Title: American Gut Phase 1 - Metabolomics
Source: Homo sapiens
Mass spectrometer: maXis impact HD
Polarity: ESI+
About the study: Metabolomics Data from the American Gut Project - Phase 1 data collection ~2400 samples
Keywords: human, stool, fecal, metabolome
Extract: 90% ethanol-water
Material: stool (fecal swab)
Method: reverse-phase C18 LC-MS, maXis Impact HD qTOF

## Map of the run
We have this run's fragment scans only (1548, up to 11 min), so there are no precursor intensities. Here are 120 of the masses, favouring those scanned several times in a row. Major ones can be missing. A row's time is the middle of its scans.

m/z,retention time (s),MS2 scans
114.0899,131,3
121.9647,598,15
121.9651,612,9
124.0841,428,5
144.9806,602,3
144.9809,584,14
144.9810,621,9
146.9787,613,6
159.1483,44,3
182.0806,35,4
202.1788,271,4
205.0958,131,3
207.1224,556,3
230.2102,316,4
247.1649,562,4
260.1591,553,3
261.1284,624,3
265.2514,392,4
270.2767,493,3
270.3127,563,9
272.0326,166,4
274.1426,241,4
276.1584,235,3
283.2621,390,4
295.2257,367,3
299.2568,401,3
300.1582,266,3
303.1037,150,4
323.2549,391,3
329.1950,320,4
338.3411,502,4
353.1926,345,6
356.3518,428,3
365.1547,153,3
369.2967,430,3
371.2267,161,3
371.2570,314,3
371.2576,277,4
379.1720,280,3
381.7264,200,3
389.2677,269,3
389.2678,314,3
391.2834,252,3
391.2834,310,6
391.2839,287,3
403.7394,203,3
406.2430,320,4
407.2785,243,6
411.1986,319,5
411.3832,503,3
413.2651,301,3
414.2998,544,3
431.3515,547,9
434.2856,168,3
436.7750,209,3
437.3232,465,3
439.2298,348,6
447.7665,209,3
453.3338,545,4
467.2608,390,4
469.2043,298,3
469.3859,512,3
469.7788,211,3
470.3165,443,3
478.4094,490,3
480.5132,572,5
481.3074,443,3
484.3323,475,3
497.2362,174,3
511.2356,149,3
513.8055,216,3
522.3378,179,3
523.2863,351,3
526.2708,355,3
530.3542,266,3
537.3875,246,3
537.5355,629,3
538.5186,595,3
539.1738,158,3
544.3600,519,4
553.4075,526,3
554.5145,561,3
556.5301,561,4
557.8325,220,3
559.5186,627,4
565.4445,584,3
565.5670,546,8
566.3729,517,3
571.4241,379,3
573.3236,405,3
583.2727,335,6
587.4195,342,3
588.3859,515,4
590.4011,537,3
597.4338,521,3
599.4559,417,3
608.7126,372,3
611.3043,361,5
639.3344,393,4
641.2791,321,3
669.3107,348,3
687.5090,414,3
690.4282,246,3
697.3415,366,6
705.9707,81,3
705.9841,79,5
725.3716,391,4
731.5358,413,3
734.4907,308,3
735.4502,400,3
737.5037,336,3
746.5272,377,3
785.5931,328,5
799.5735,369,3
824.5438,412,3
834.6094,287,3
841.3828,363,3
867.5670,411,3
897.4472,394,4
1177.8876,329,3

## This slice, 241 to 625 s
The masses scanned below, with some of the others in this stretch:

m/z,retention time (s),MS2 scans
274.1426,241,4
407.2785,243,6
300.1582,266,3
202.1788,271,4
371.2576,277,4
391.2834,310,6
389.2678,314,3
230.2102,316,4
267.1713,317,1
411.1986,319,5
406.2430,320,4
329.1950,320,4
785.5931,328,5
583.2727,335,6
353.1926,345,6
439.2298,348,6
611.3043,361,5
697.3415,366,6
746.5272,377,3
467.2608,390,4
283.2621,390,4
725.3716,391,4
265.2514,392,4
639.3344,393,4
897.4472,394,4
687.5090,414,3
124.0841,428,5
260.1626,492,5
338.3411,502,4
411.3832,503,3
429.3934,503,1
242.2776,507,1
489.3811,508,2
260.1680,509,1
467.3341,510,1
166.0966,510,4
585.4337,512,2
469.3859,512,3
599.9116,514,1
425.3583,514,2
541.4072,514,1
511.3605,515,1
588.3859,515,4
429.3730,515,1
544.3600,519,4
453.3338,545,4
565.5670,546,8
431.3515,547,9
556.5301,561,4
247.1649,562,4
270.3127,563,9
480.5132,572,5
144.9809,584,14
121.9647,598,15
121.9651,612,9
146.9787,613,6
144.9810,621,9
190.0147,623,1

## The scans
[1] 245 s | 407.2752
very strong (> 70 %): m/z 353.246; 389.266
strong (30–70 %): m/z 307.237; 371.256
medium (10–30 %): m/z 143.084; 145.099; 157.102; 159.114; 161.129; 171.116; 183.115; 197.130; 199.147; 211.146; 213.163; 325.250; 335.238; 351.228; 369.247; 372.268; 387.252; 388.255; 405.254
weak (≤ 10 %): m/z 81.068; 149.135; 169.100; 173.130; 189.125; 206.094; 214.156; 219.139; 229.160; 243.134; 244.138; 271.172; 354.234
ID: Low-mass fragments fit 171.116 C13H15+, 169.100 C13H13+. Tentative formulas, best first: C22H40NaO5+ 0.20. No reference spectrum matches.

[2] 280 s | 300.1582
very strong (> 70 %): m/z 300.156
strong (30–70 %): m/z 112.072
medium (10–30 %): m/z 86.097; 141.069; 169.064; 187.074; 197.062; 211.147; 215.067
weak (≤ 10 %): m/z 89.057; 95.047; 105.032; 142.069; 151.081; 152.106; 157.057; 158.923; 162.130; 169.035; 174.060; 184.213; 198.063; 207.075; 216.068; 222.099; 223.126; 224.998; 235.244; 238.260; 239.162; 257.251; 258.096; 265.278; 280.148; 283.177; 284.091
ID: Low-mass fragments fit 141.069 C11H9+, 86.097 C5H12N+. Possible markers: 86.097 (leucine or isoleucine immonium). No formula scored well. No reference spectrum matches.

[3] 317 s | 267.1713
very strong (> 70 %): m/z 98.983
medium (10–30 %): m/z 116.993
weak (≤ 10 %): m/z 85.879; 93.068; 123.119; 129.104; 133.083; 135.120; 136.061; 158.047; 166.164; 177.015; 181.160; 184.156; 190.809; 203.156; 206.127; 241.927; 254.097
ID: Likely formula C12H27O4P ([M+H]+, ion C12H28O4P+). Much of the strong signal is not assigned to this ion.

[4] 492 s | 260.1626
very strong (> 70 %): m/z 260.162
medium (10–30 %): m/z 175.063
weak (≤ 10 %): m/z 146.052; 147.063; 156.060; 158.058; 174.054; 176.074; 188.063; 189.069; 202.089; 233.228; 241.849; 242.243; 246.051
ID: No formula scored well. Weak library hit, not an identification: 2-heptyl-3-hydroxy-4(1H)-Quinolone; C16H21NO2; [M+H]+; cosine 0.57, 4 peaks.

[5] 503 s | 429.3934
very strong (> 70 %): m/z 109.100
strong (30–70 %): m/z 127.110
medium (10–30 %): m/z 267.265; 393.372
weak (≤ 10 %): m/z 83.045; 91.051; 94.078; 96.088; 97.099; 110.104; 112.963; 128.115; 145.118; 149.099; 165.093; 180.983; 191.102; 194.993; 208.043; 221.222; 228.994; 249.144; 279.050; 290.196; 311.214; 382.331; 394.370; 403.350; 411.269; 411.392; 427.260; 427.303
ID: Composition C26H53O4+; not identified further. A better scan would help confirm this.

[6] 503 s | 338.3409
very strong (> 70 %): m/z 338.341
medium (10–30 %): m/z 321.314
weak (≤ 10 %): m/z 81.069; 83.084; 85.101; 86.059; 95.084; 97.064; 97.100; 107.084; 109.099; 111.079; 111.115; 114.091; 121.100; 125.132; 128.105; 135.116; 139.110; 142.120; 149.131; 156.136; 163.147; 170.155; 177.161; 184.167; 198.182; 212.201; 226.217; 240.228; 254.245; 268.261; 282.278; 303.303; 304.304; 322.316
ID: A weak lead: FA 22:1 amide, C22H43NO, [M+H]+.
Peak formulas, by exact mass:
  81.069 = C6H9+
  85.101 = C6H13+
  86.059 = C4H8NO+
  97.064 = C6H9O+
  97.100 = C7H13+
  114.091 = C6H12NO+
  121.100 = C9H13+
  125.132 = C9H17+
  135.116 = C10H15+
  163.147 = C12H19+
  212.201 = C13H26NO+ (C9H18 lost)
  226.217 = C14H28NO+ (C8H16 lost)
  268.261 = C17H34NO+ (C5H10 lost)
  282.278 = C18H36NO+ (C4H8 lost)
  303.303 = C22H39+ (H2O + NH3 lost)
  321.314 = C22H41O+ (NH3 lost)
  338.341 = C22H44NO+ (precursor)

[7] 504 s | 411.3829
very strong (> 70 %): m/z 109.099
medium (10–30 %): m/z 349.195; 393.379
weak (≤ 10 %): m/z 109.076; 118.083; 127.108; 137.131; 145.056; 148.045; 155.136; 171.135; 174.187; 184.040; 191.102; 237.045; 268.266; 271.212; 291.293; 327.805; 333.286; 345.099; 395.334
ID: Composition C26H51O3+; not identified further. A better scan would help confirm this. Much of the strong signal is not assigned to this ion.

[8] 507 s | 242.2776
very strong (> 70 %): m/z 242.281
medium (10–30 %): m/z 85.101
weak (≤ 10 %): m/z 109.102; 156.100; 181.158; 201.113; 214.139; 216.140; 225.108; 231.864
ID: No formula scored well. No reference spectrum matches.

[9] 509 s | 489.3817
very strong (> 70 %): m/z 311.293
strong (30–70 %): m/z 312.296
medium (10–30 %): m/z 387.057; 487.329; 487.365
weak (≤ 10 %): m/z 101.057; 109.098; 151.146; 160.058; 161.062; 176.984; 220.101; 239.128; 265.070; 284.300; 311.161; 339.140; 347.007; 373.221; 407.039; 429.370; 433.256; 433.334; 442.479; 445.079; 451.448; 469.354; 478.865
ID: Ion formula probably C27H53O7+. A better scan would help confirm this.
Peak formulas, by exact mass:
  239.128 = C13H19O4+
  311.293 = C20H39O2+ (C7H14O5 lost)

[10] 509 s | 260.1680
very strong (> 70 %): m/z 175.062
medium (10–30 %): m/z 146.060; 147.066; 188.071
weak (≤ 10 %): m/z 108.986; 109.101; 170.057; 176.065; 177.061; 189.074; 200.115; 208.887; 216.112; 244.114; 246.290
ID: Probably not a sample metabolite as such: calcium adduct ion, CaC15H26N+. A better scan would help confirm this.

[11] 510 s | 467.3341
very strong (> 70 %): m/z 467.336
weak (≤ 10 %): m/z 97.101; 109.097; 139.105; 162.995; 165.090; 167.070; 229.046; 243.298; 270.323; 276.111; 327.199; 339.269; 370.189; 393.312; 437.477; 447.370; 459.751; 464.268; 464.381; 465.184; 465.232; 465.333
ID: Ion formula probably C25H48NaO6+. Another ion of the same compound would help confirm this.

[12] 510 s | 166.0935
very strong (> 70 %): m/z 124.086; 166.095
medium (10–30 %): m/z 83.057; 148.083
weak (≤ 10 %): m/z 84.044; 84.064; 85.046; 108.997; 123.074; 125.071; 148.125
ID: Neutral losses: H2O to 148.083. Low-mass fragments fit 124.086 C6H10N3+. No formula scored well. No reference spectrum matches.

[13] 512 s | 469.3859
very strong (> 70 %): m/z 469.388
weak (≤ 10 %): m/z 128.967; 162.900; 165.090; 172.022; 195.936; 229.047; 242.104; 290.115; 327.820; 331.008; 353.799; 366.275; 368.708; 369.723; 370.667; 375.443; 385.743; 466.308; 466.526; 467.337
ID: Ion formula probably C26H54NaO5+. Another ion of the same compound would help confirm this.

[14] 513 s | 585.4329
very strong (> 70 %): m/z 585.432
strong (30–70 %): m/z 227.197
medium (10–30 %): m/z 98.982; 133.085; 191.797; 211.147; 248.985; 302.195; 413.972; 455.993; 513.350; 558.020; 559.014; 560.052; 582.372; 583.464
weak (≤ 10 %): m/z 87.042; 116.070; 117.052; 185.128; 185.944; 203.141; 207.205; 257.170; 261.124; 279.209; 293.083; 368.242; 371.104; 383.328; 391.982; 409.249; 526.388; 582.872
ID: Ion formula probably C31H62NaO8+. A better scan would help confirm this. Much of the strong signal is not assigned to this ion.

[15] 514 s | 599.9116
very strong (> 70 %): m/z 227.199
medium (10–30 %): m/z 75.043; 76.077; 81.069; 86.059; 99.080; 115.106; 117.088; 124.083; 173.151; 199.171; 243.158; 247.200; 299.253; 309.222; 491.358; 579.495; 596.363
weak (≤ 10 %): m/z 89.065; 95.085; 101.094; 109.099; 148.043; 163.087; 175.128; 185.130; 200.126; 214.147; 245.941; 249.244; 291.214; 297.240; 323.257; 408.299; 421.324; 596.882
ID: Low-mass fragments fit 95.085 C7H11+, 81.069 C6H9+, 75.043 C3H7O2+. No formula scored well. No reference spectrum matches.

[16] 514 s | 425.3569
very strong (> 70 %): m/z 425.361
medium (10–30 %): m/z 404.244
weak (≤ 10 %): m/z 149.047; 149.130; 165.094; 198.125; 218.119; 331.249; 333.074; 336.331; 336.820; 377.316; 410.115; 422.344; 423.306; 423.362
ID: Ion formula probably C24H50NaO4+. Another ion of the same compound would help confirm this.

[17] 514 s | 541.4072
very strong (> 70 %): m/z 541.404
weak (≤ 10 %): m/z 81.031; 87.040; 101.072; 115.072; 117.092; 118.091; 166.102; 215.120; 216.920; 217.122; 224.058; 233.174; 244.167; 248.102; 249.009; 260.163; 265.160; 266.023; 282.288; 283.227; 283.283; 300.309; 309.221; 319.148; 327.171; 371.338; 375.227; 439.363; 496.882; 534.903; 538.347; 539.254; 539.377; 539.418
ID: Ion formula probably C29H58NaO7+. Another ion of the same compound would help confirm this.

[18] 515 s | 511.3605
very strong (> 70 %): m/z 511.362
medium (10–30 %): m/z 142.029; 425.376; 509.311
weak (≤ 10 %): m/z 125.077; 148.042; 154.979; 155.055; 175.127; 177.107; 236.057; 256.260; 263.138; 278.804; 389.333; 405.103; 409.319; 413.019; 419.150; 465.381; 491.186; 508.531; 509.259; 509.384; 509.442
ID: Ion formula probably C27H52NaO7+. Another ion of the same compound would help confirm this.

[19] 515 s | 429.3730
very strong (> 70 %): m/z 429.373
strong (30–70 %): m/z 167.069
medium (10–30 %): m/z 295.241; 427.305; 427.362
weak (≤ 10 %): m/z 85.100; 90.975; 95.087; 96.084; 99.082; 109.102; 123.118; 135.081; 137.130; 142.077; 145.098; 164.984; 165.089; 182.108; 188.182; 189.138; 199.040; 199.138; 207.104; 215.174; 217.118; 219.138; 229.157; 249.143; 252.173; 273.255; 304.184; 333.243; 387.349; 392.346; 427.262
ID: Ion formula probably C29H49O2+.

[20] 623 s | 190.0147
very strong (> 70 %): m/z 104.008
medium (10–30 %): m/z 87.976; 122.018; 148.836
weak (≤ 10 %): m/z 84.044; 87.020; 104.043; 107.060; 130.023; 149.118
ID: Low-mass fragments fit 84.044 C4H6NO+. No formula scored well. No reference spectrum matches.

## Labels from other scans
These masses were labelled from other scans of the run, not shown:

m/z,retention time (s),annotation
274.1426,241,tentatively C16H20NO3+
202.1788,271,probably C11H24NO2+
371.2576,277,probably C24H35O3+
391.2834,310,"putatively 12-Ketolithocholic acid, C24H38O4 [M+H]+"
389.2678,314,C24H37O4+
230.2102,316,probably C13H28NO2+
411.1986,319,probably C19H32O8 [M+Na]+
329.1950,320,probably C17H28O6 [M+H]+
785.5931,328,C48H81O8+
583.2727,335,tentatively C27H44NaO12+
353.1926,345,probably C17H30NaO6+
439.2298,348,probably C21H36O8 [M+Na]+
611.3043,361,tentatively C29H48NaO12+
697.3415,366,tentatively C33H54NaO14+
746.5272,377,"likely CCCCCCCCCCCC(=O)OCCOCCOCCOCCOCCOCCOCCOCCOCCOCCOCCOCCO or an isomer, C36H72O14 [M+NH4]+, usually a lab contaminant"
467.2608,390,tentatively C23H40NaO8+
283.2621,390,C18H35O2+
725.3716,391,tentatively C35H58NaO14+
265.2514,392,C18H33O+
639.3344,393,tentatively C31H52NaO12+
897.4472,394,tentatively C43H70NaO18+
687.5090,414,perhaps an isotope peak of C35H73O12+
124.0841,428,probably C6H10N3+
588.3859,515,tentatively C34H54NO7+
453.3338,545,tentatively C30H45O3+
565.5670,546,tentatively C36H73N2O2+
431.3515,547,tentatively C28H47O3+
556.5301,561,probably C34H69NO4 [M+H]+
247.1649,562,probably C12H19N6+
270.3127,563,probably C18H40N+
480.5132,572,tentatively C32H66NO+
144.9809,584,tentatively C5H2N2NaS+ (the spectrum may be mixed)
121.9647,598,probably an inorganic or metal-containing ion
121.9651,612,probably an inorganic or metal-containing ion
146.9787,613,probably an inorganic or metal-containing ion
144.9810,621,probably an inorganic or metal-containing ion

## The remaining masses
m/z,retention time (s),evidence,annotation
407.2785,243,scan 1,unassigned
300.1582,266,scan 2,unassigned
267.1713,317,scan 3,probably C12H27O4P [M+H]+ (the spectrum may be mixed)
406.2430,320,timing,probably [M+NH4]+ of the molecule that gives 411.1986 (C19H32O8)
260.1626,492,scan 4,unassigned
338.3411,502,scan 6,"tentatively FA 22:1 amide, C22H43NO [M+H]+, usually a lab contaminant"
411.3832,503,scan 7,probably C26H51O3+ (the spectrum may be mixed)
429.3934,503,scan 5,probably C26H53O4+
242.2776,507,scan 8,unassigned
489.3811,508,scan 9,tentatively C27H53O7+
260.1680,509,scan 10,probably a calcium adduct ion
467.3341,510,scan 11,tentatively C25H48NaO6+
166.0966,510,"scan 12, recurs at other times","unassigned (perhaps background, or a peak's tail)"
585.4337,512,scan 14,tentatively C31H62NaO8+ (the spectrum may be mixed)
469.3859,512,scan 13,tentatively C26H54NaO5+
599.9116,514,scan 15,unassigned
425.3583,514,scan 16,tentatively C24H50NaO4+
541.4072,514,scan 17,tentatively C29H58NaO7+
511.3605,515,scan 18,tentatively C27H52NaO7+
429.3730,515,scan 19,tentatively C29H49O2+
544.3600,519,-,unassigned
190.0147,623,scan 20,unassigned

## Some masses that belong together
- At 319 s, 2 masses probably come from one molecule, C19H32O8: 411.1986 [M+Na]+ and 406.2430 [M+NH4]+.